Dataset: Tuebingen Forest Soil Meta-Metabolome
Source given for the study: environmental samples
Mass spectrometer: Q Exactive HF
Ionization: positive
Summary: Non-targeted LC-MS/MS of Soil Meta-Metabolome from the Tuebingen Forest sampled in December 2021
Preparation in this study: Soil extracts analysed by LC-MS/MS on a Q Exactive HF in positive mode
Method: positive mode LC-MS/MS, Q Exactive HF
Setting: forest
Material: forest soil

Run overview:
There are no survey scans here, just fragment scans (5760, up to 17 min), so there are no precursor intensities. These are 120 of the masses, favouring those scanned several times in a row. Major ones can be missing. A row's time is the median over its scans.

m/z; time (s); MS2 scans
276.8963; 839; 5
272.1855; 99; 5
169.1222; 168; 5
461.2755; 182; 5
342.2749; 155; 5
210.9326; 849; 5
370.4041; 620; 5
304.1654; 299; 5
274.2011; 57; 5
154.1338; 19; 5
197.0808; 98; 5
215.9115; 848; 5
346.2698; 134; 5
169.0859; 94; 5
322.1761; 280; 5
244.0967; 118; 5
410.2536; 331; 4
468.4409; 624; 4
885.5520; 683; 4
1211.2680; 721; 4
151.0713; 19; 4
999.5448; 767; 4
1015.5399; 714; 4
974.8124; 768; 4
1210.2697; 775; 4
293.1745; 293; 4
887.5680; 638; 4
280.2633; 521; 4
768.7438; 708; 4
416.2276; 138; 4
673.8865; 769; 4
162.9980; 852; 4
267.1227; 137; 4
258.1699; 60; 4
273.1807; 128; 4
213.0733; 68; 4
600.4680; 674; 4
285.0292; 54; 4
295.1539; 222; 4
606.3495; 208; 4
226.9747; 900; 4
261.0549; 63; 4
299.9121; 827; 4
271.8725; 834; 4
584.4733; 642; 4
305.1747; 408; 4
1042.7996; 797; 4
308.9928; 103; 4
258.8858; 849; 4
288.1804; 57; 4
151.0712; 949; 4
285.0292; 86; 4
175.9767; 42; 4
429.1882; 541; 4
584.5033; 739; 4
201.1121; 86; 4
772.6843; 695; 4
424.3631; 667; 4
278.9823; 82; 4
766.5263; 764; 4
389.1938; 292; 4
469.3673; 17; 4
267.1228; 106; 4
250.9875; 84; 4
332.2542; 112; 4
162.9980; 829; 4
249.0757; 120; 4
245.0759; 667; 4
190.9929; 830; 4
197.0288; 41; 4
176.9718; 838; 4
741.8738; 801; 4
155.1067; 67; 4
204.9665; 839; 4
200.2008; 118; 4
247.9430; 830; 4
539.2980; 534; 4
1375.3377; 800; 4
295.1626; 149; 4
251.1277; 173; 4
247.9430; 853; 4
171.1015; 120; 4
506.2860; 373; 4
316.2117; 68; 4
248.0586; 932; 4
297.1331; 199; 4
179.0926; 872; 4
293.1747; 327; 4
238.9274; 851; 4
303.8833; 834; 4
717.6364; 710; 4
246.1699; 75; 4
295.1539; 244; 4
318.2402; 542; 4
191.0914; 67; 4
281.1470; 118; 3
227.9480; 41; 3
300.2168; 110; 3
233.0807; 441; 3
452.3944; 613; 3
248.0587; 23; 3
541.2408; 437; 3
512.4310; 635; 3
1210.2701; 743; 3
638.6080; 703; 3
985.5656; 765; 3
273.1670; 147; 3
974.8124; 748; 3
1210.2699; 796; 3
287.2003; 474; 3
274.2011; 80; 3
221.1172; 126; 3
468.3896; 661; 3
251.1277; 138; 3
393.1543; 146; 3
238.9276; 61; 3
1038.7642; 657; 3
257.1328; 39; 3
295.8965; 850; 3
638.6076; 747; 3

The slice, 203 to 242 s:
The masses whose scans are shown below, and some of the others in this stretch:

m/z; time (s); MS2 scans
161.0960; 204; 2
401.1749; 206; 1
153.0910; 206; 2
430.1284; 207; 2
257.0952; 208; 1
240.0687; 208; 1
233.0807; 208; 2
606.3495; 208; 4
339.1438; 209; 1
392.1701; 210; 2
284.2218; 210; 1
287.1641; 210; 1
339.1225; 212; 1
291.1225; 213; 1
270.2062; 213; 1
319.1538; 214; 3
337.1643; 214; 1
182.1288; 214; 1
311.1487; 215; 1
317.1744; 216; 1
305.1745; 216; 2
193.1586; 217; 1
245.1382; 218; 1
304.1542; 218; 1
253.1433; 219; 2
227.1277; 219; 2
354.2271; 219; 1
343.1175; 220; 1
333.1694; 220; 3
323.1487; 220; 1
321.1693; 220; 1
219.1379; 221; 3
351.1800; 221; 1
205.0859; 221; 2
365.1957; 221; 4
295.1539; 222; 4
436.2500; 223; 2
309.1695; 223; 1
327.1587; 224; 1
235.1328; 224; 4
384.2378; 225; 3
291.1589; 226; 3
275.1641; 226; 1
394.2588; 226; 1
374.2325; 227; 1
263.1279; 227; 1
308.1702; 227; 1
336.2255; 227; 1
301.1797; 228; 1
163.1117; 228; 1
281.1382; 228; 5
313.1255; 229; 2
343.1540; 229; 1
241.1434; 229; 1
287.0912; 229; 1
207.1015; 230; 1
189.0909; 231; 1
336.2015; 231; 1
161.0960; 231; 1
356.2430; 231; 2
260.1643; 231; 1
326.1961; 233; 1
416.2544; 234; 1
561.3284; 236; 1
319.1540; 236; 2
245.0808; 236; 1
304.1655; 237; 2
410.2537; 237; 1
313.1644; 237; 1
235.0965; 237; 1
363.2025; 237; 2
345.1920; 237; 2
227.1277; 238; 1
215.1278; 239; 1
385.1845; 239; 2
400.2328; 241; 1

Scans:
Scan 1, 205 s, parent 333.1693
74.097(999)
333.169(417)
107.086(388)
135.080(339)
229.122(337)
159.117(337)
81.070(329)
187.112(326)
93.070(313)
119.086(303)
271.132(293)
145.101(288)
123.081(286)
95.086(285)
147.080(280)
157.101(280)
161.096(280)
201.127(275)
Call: C19H25O5+; most likely C19H24O5 as [M+H]+. No structure assigned. Confidence 0.77.
Fragment ions:
m/z 81.070 C6H9+
m/z 93.070 C7H9+
m/z 95.086 C7H11+
m/z 107.086 C8H11+
m/z 119.086 C9H11+
m/z 157.101 C12H13+
m/z 161.096 C11H13O+
m/z 187.112 C13H15O+
m/z 201.127 C14H17O+
m/z 229.122 C15H17O2+
m/z 333.169 C19H25O5+ (precursor)

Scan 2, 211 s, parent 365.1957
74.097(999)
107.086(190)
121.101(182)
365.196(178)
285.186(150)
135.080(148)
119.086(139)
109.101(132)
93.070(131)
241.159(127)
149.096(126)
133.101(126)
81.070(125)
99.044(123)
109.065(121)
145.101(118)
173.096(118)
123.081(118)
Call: Best ion formula, uncertain: C20H29O6+. Confidence 0.79.
Fragment ions:
m/z 81.070 C6H9+
m/z 93.070 C7H9+
m/z 99.044 C5H7O2+
m/z 107.086 C8H11+
m/z 109.065 C7H9O+
m/z 109.101 C8H13+
m/z 119.086 C9H11+
m/z 173.096 C12H13O+
m/z 241.159 C17H21O+
m/z 285.186 C19H25O2+
m/z 365.196 C20H29O6+ (precursor)

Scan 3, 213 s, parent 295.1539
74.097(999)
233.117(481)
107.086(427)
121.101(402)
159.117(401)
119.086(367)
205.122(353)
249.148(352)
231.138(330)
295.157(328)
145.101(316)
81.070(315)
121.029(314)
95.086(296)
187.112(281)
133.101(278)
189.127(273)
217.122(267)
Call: C16H23O5+; most likely C16H22O5 as [M+H]+. No structure assigned. Confidence 0.85.
Fragment ions:
m/z 81.070 C6H9+
m/z 95.086 C7H11+
m/z 107.086 C8H11+
m/z 119.086 C9H11+
m/z 121.029 C7H5O2+
m/z 187.112 C13H15O+
m/z 189.127 C13H17O+
m/z 205.122 C13H17O2+
m/z 217.122 C14H17O2+
m/z 231.138 C15H19O2+
m/z 249.148 C15H21O3+
m/z 295.157 C16H23O5+ (precursor)

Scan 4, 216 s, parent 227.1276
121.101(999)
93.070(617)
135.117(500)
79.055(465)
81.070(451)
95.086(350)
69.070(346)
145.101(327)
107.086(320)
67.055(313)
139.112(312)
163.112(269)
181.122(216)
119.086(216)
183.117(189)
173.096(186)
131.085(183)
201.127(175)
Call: C12H19O4+; most likely C12H18O4 as [M+H]+. No structure assigned. Confidence 0.84.
Fragment ions:
m/z 67.055 C5H7+
m/z 69.070 C5H9+
m/z 79.055 C6H7+
m/z 81.070 C6H9+
m/z 93.070 C7H9+
m/z 95.086 C7H11+
m/z 107.086 C8H11+
m/z 119.086 C9H11+
m/z 135.117 C10H15+
m/z 139.112 C9H15O+
m/z 163.112 C11H15O+
m/z 173.096 C12H13O+
m/z 181.122 C11H17O2+
Chance of each structure for C12H18O4 [M+H]+:
5-[4-(5-oxooxolan-2-yl)butyl]oxolan-2-one, O=C1CCC(CCCCC2CCC(=O)O2)O1: 11%
other: 89%

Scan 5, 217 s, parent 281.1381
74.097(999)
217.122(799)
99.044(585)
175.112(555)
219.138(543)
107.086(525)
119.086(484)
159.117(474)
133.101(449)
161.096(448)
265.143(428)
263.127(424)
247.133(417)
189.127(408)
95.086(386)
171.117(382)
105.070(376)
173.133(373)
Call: C15H21O5+; most likely C15H20O5 as [M+H]+. No structure assigned. Confidence 0.93.
Fragment ions:
m/z 95.086 C7H11+
m/z 99.044 C5H7O2+
m/z 105.070 C8H9+
m/z 107.086 C8H11+
m/z 119.086 C9H11+
m/z 161.096 C11H13O+
m/z 171.117 C13H15+
m/z 173.133 C13H17+
m/z 175.112 C12H15O+
m/z 189.127 C13H17O+
m/z 217.122 C14H17O2+
m/z 219.138 C14H19O2+

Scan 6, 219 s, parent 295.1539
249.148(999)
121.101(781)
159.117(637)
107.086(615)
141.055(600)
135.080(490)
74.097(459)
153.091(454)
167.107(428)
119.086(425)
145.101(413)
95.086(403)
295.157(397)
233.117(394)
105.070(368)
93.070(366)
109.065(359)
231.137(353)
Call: C16H23O5+; most likely C16H22O5 as [M+H]+. No structure assigned. Confidence 0.89.
Fragment ions:
m/z 93.070 C7H9+
m/z 95.086 C7H11+
m/z 105.070 C8H9+
m/z 107.086 C8H11+
m/z 109.065 C7H9O+
m/z 119.086 C9H11+
m/z 141.055 C7H9O3+
m/z 153.091 C9H13O2+
m/z 167.107 C10H15O2+
m/z 295.157 C16H23O5+ (precursor)
Chance of each structure for C16H22O5 [M+H]+:
Oidiolactone e, CC1(C(=O)O)CCCC2(C)C3CC(=O)OCC3(O)C=CC12: 10%
other: 90%

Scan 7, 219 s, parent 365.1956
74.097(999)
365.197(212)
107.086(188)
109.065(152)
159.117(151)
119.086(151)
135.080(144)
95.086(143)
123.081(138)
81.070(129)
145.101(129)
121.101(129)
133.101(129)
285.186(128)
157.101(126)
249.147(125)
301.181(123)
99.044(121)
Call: Ion formula C20H29O6+; adduct and structure open. Confidence 0.99.
Fragment ions:
m/z 81.070 C6H9+
m/z 95.086 C7H11+
m/z 99.044 C5H7O2+
m/z 107.086 C8H11+
m/z 109.065 C7H9O+
m/z 119.086 C9H11+
m/z 157.101 C12H13+
m/z 285.186 C19H25O2+
m/z 301.181 C19H25O3+
m/z 365.197 C20H29O6+ (precursor)

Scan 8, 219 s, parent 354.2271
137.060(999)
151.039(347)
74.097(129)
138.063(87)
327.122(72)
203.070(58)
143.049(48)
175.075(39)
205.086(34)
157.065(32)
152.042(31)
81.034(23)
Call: Best ion formula, uncertain: C19H32NO5+. Confidence 0.79.
Fragment ions:
m/z 137.060 C8H9O2+
m/z 143.049 C10H7O+
m/z 151.039 C8H7O3+

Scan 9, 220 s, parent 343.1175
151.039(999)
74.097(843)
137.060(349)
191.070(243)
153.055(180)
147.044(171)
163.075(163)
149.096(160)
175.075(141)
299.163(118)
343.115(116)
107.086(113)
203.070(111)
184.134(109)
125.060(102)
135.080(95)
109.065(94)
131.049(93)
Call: C19H19O6+; most likely C19H18O6 as [M+H]+. No structure assigned. Confidence 0.83.
Fragment ions:
m/z 107.086 C8H11+
m/z 109.065 C7H9O+
m/z 125.060 C7H9O2+
m/z 131.049 C9H7O+
m/z 137.060 C8H9O2+
m/z 147.044 C9H7O2+
m/z 151.039 C8H7O3+
m/z 153.055 C8H9O3+
m/z 163.075 C10H11O2+
m/z 175.075 C11H11O2+
m/z 191.070 C11H11O3+
m/z 203.070 C12H11O3+
m/z 343.115 C19H19O6+ (precursor)
Chance of each structure for C19H18O6 [M+H]+:
Mundoserone, COc1ccc2c(c1)OC1COc3cc(OC)c(OC)cc3C1C2=O: 5%
sesamin monocatechol, Oc1ccc(C2OCC3C(c4ccc5c(c4)OCO5)OCC23)cc1O: 5%
other: 90%

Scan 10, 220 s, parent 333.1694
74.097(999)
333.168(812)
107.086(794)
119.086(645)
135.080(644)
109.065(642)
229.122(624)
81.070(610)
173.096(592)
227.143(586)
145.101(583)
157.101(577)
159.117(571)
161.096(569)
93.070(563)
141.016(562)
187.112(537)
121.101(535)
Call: C19H25O5+; most likely C19H24O5 as [M+H]+. No structure assigned. Confidence 0.76.
Fragment ions:
m/z 81.070 C6H9+
m/z 93.070 C7H9+
m/z 107.086 C8H11+
m/z 109.065 C7H9O+
m/z 119.086 C9H11+
m/z 157.101 C12H13+
m/z 161.096 C11H13O+
m/z 173.096 C12H13O+
m/z 187.112 C13H15O+
m/z 227.143 C16H19O+
m/z 229.122 C15H17O2+
m/z 333.168 C19H25O5+ (precursor)

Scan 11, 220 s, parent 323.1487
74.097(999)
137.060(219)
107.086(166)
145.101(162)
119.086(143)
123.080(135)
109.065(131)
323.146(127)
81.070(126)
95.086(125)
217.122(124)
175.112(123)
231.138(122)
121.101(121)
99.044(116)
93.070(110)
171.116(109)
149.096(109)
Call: C17H23O6+; most likely C17H22O6 as [M+H]+. No structure assigned. Confidence 0.87.
Fragment ions:
m/z 81.070 C6H9+
m/z 93.070 C7H9+
m/z 95.086 C7H11+
m/z 99.044 C5H7O2+
m/z 107.086 C8H11+
m/z 109.065 C7H9O+
m/z 119.086 C9H11+
m/z 137.060 C8H9O2+
m/z 171.116 C13H15+
m/z 175.112 C12H15O+
m/z 217.122 C14H17O2+
m/z 231.138 C15H19O2+
m/z 323.146 C17H23O6+ (precursor)

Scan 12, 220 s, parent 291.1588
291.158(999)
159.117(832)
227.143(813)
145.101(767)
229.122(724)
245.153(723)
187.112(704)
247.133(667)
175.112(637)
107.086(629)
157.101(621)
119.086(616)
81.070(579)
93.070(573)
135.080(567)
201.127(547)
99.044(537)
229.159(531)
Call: Ion formula C17H23O4+; adduct and structure open. Confidence 0.99.
Fragment ions:
m/z 81.070 C6H9+
m/z 93.070 C7H9+
m/z 99.044 C5H7O2+
m/z 107.086 C8H11+
m/z 119.086 C9H11+
m/z 157.101 C12H13+
m/z 175.112 C12H15O+
m/z 187.112 C13H15O+
m/z 201.127 C14H17O+
m/z 227.143 C16H19O+
m/z 229.122 C15H17O2+
m/z 229.159 C16H21O+
m/z 245.153 C16H21O2+
m/z 247.133 C15H19O3+
m/z 291.158 C17H23O4+ (precursor)

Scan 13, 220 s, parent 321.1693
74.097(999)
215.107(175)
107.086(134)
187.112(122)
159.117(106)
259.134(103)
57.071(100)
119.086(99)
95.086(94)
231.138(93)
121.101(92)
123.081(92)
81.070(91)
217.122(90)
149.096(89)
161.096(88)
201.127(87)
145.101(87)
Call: Best ion formula, uncertain: C18H25O5+. Some main peaks are unassigned, so the spectrum may be mixed.

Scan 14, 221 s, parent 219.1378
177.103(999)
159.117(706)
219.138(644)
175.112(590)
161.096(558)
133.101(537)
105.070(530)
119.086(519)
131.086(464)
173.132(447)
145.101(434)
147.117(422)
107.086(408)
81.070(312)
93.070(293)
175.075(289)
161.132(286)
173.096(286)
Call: Ion formula C14H19O2+; adduct and structure open. Confidence 0.99.
Fragment ions:
m/z 81.070 C6H9+
m/z 93.070 C7H9+
m/z 105.070 C8H9+
m/z 107.086 C8H11+
m/z 119.086 C9H11+
m/z 147.117 C11H15+
m/z 161.096 C11H13O+
m/z 161.132 C12H17+
m/z 173.096 C12H13O+
m/z 173.132 C13H17+
m/z 175.075 C11H11O2+
m/z 175.112 C12H15O+
m/z 219.138 C14H19O2+ (precursor)
Chance of each structure for C14H18O2 [M+H]+:
C=C1CCCC2CC3OC(=O)C(=C)C3CC12: 6%
C=C1CC2(CC(C(=C)C)CC=C2C)OC1=O: 6%
C=CC1CC2C(=C)C(=O)OC2CC1(C)C=C: 3%
other: 85%

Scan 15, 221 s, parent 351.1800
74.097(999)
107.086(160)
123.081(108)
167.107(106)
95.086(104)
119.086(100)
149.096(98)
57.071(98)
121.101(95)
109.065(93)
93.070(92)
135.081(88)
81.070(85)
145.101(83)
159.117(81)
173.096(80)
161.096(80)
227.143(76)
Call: C19H27O6+; most likely C19H26O6 as [M+H]+. No structure assigned. Some main peaks are unassigned, so the spectrum may be mixed.

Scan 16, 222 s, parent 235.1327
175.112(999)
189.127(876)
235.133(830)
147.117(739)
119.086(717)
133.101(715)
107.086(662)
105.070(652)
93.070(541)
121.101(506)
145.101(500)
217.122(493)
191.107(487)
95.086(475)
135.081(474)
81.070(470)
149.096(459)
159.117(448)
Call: Ion formula C14H19O3+; adduct and structure open. Confidence 1.00.
Fragment ions:
m/z 81.070 C6H9+
m/z 93.070 C7H9+
m/z 95.086 C7H11+
m/z 105.070 C8H9+
m/z 107.086 C8H11+
m/z 119.086 C9H11+
m/z 147.117 C11H15+
m/z 175.112 C12H15O+
m/z 189.127 C13H17O+
m/z 191.107 C12H15O2+
m/z 217.122 C14H17O2+
m/z 235.133 C14H19O3+ (precursor)

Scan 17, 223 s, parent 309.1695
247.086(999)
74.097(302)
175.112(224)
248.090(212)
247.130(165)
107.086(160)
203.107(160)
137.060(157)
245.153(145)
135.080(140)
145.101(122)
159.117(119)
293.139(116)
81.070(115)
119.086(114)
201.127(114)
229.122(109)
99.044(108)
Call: Ion formula C17H25O5+; adduct and structure open. Confidence 1.00.
Fragment ions:
m/z 81.070 C6H9+
m/z 99.044 C5H7O2+
m/z 107.086 C8H11+
m/z 119.086 C9H11+
m/z 137.060 C8H9O2+
m/z 175.112 C12H15O+
m/z 201.127 C14H17O+
m/z 203.107 C13H15O2+
m/z 229.122 C15H17O2+
m/z 245.153 C16H21O2+
m/z 293.139 C16H21O5+

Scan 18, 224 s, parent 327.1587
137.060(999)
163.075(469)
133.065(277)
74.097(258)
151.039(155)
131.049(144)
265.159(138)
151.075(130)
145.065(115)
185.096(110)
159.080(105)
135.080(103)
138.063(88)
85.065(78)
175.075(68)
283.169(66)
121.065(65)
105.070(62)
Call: Ion formula C20H23O4+; adduct and structure open. Confidence 1.00.
Fragment ions:
m/z 85.065 C5H9O+
m/z 105.070 C8H9+
m/z 121.065 C8H9O+
m/z 131.049 C9H7O+
m/z 133.065 C9H9O+
m/z 137.060 C8H9O2+
m/z 145.065 C10H9O+
m/z 151.039 C8H7O3+
m/z 151.075 C9H11O2+
m/z 159.080 C11H11O+
m/z 163.075 C10H11O2+
m/z 175.075 C11H11O2+
m/z 185.096 C13H13O+
m/z 265.159 C19H21O+
m/z 283.169 C19H23O2+

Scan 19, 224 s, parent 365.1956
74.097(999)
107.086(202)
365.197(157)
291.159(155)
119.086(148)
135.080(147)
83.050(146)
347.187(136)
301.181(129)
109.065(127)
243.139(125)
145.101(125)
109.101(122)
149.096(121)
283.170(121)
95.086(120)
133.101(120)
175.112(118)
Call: C20H29O6+; most likely C20H28O6 as [M+H]+. No structure assigned. Confidence 0.86.
Fragment ions:
m/z 83.050 C5H7O+
m/z 95.086 C7H11+
m/z 107.086 C8H11+
m/z 109.065 C7H9O+
m/z 109.101 C8H13+
m/z 119.086 C9H11+
m/z 175.112 C12H15O+
m/z 243.139 C16H19O2+
m/z 283.170 C19H23O2+
m/z 291.159 C17H23O4+
m/z 301.181 C19H25O3+
m/z 347.187 C20H27O5+
m/z 365.197 C20H29O6+ (precursor)

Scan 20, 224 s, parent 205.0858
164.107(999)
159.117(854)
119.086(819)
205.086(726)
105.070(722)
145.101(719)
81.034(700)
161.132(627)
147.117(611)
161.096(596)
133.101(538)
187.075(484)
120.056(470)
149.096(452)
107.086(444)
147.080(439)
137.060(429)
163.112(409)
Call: Ion formula C12H13O3+; adduct and structure open. Confidence 0.92.
Fragment ions:
m/z 81.034 C5H5O+
m/z 105.070 C8H9+
m/z 107.086 C8H11+
m/z 119.086 C9H11+
m/z 137.060 C8H9O2+
m/z 161.096 C11H13O+
m/z 187.075 C12H11O2+
m/z 205.086 C12H13O3+ (precursor)

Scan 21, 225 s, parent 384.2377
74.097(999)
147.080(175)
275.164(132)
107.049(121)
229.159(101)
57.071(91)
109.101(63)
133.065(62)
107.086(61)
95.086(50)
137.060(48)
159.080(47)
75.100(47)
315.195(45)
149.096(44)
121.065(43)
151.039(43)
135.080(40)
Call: Ion formula C20H34NO6+; adduct and structure open. Confidence 0.98.
Fragment ions:
m/z 57.071 C4H9+
m/z 95.086 C7H11+
m/z 107.049 C7H7O+
m/z 107.086 C8H11+
m/z 109.101 C8H13+
m/z 121.065 C8H9O+
m/z 133.065 C9H9O+
m/z 137.060 C8H9O2+
m/z 151.039 C8H7O3+
m/z 159.080 C11H11O+

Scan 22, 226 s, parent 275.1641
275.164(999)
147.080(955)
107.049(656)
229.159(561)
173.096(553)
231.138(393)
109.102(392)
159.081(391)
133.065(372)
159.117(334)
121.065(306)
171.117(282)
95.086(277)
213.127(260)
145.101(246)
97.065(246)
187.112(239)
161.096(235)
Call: Ion formula C17H23O3+; adduct and structure open. Confidence 1.00.
Fragment ions:
m/z 95.086 C7H11+
m/z 97.065 C6H9O+
m/z 107.049 C7H7O+
m/z 109.102 C8H13+
m/z 121.065 C8H9O+
m/z 133.065 C9H9O+
m/z 159.081 C11H11O+
m/z 161.096 C11H13O+
m/z 171.117 C13H15+
m/z 173.096 C12H13O+
m/z 187.112 C13H15O+
m/z 213.127 C15H17O+
m/z 229.159 C16H21O+
m/z 231.138 C15H19O2+
m/z 275.164 C17H23O3+ (precursor)
Chance of each structure for C17H22O3 [M+H]+:
Podocarpic acid, CC1(C(=O)O)CCCC2(C)c3cc(O)ccc3CCC12: 33%
C=C1CCCC2(C)Cc3occ(C)c3C(OC(C)=O)C12: 4%
other: 63%

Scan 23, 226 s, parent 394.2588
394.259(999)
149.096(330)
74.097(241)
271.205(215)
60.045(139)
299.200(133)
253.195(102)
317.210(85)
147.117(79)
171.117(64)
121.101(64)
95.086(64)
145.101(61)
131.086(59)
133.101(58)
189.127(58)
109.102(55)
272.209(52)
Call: Ion formula C22H36NO5+; adduct and structure open. Confidence 1.00.
Fragment ions:
m/z 60.045 C2H6NO+
m/z 74.097 C4H12N+
m/z 95.086 C7H11+
m/z 109.102 C8H13+
m/z 147.117 C11H15+
m/z 171.117 C13H15+
m/z 189.127 C13H17O+
m/z 253.195 C19H25+
m/z 271.205 C19H27O+
m/z 299.200 C20H27O2+
m/z 394.259 C22H36NO5+ (precursor)

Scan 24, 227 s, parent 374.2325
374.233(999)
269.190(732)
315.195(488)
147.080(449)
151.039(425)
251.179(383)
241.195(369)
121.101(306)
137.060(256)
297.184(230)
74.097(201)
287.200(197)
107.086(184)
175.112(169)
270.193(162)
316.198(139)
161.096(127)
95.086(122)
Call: Ion formula C22H32NO4+; adduct and structure open. Confidence 0.92.
Fragment ions:
m/z 74.097 C4H12N+
m/z 95.086 C7H11+
m/z 107.086 C8H11+
m/z 137.060 C8H9O2+
m/z 151.039 C8H7O3+
m/z 161.096 C11H13O+
m/z 175.112 C12H15O+
m/z 241.195 C18H25+
m/z 251.179 C19H23+
m/z 269.190 C19H25O+
m/z 315.195 C20H27O3+
m/z 374.233 C22H32NO4+ (precursor)

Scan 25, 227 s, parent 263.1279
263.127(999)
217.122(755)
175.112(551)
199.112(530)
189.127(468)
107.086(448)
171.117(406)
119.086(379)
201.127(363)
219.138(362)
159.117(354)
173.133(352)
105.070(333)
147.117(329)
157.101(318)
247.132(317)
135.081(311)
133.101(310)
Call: Precursor loses CO2 to 219.138, CH2O2 to 217.122, CH2O2 + H2O to 199.112, C2H2O3 to 189.127. Low-mass fragments fit 173.133 C13H17+, 171.117 C13H15+, 157.101 C12H13+, 147.117 C11H15+, 119.086 C9H11+, 107.086 C8H11+, 105.070 C8H9+. Formula: undetermined. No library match.

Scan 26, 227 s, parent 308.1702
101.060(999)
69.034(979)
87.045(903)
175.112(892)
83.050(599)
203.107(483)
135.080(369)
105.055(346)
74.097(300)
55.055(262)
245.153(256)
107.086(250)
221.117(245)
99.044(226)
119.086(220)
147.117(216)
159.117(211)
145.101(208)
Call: Best ion formula, uncertain: C13H26NO7+. Confidence 0.78.
Fragment ions:
m/z 55.055 C4H7+
m/z 69.034 C4H5O+
m/z 74.097 C4H12N+
m/z 83.050 C5H7O+
m/z 87.045 C4H7O2+
m/z 99.044 C5H7O2+
m/z 101.060 C5H9O2+
m/z 105.055 C4H9O3+
m/z 107.086 C8H11+
m/z 119.086 C9H11+
m/z 147.117 C11H15+
m/z 175.112 C12H15O+

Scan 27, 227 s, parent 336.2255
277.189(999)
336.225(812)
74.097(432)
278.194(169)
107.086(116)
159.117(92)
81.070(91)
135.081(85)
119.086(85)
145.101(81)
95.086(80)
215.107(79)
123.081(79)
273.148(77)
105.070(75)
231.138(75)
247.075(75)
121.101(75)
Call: Low-mass fragments fit 119.086 C9H11+, 107.086 C8H11+, 105.070 C8H9+, 95.086 C7H11+, 81.070 C6H9+, 74.097 C4H12N+. Formula: undetermined. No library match.

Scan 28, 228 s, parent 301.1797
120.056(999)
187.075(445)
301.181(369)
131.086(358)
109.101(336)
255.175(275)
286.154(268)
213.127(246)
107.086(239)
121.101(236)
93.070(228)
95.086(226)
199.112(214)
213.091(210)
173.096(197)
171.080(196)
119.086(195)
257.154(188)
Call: Ion formula C19H25O3+; adduct and structure open. Confidence 1.00.
Fragment ions:
m/z 93.070 C7H9+
m/z 95.086 C7H11+
m/z 107.086 C8H11+
m/z 109.101 C8H13+
m/z 119.086 C9H11+
m/z 171.080 C12H11O+
m/z 173.096 C12H13O+
m/z 187.075 C12H11O2+
m/z 199.112 C14H15O+
m/z 213.091 C14H13O2+
m/z 213.127 C15H17O+
m/z 255.175 C18H23O+
m/z 257.154 C17H21O2+
m/z 301.181 C19H25O3+ (precursor)

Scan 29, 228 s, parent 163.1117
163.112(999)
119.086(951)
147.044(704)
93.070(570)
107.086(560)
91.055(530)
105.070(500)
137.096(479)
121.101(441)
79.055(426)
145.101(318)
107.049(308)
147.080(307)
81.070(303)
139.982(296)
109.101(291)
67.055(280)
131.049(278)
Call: Ion formula C11H15O+; adduct and structure open. Confidence 1.00.
Fragment ions:
m/z 67.055 C5H7+
m/z 79.055 C6H7+
m/z 81.070 C6H9+
m/z 91.055 C7H7+
m/z 93.070 C7H9+
m/z 105.070 C8H9+
m/z 107.049 C7H7O+
m/z 107.086 C8H11+
m/z 109.101 C8H13+
m/z 119.086 C9H11+
m/z 137.096 C9H13O+
m/z 163.112 C11H15O+ (precursor)

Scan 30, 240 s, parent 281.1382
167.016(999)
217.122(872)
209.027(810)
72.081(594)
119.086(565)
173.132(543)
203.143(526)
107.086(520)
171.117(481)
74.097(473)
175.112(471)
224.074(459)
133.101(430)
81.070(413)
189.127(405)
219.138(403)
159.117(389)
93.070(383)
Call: C15H21O5+; most likely C15H20O5 as [M+H]+. No structure assigned. Confidence 0.91.
Fragment ions:
m/z 81.070 C6H9+
m/z 93.070 C7H9+
m/z 107.086 C8H11+
m/z 119.086 C9H11+
m/z 171.117 C13H15+
m/z 173.132 C13H17+
m/z 175.112 C12H15O+
m/z 189.127 C13H17O+
m/z 203.143 C14H19O+
m/z 217.122 C14H17O2+
m/z 219.138 C14H19O2+

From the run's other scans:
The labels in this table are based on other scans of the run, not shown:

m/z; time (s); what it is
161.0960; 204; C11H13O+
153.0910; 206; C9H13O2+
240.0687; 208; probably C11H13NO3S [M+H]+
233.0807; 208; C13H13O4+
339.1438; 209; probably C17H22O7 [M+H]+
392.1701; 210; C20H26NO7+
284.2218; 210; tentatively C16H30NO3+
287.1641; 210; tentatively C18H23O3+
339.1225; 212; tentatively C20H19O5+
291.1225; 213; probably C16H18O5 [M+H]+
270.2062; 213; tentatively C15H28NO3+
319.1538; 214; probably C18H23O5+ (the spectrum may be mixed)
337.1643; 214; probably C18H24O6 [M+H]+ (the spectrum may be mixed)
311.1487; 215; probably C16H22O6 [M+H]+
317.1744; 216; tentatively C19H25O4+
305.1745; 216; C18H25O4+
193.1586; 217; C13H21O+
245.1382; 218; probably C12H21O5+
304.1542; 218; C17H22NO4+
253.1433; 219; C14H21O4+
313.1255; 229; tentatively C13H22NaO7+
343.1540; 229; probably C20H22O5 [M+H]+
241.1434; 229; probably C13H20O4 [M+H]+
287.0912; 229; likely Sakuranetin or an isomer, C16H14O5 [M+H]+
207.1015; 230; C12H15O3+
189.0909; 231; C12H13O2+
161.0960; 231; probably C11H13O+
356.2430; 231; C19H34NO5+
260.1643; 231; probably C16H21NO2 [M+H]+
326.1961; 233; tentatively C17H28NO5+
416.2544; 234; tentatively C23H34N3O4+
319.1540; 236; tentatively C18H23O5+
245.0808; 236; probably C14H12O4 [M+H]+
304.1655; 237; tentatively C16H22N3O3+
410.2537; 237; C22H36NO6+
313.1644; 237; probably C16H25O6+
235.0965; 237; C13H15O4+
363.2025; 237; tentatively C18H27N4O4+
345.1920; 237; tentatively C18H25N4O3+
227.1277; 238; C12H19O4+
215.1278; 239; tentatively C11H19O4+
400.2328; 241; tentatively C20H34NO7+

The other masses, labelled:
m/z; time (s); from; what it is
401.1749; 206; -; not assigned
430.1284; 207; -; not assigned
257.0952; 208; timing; probably [M+NH4]+ of the molecule that gives 240.0687 (C11H13NO3S)
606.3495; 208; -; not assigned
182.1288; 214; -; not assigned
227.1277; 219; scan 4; probably C12H18O4 [M+H]+
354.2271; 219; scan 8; tentatively C19H32NO5+
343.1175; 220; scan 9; probably C19H18O6 [M+H]+
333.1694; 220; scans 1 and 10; probably C19H24O5 [M+H]+
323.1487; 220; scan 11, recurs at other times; probably C17H22O6 [M+H]+ (perhaps background, or a peak's tail)
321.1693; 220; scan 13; tentatively C18H25O5+ (the spectrum may be mixed)
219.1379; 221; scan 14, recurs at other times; C14H19O2+ (perhaps background, or a peak's tail)
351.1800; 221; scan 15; probably C19H26O6 [M+H]+ (the spectrum may be mixed)
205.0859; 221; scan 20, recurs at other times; C12H13O3+ (perhaps background, or a peak's tail)
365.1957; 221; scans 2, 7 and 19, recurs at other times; probably C20H28O6 [M+H]+ (perhaps background, or a peak's tail)
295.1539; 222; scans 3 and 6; probably C16H22O5 [M+H]+
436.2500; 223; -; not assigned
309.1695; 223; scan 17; C17H25O5+
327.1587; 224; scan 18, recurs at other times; C20H23O4+ (perhaps background, or a peak's tail)
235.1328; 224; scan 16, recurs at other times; C14H19O3+ (perhaps background, or a peak's tail)
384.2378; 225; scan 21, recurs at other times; C20H34NO6+ (perhaps background, or a peak's tail)
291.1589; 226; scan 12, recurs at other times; C17H23O4+ (perhaps background, or a peak's tail)
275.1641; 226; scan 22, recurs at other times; C17H23O3+ (perhaps background, or a peak's tail)
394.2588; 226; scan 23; C22H36NO5+
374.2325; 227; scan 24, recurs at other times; C22H32NO4+ (perhaps background, or a peak's tail)
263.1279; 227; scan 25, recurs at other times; not assigned (perhaps background, or a peak's tail)
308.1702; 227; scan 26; tentatively C13H26NO7+
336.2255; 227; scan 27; not assigned
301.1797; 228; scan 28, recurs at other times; C19H25O3+ (perhaps background, or a peak's tail)
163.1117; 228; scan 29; C11H15O+
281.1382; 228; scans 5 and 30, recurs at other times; probably C15H20O5 [M+H]+ (perhaps background, or a peak's tail)
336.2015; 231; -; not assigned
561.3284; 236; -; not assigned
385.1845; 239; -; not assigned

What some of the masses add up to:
- At 208 s, 2 masses probably come from one molecule, C11H13NO3S: 240.0687 [M+H]+ and 257.0952 [M+NH4]+.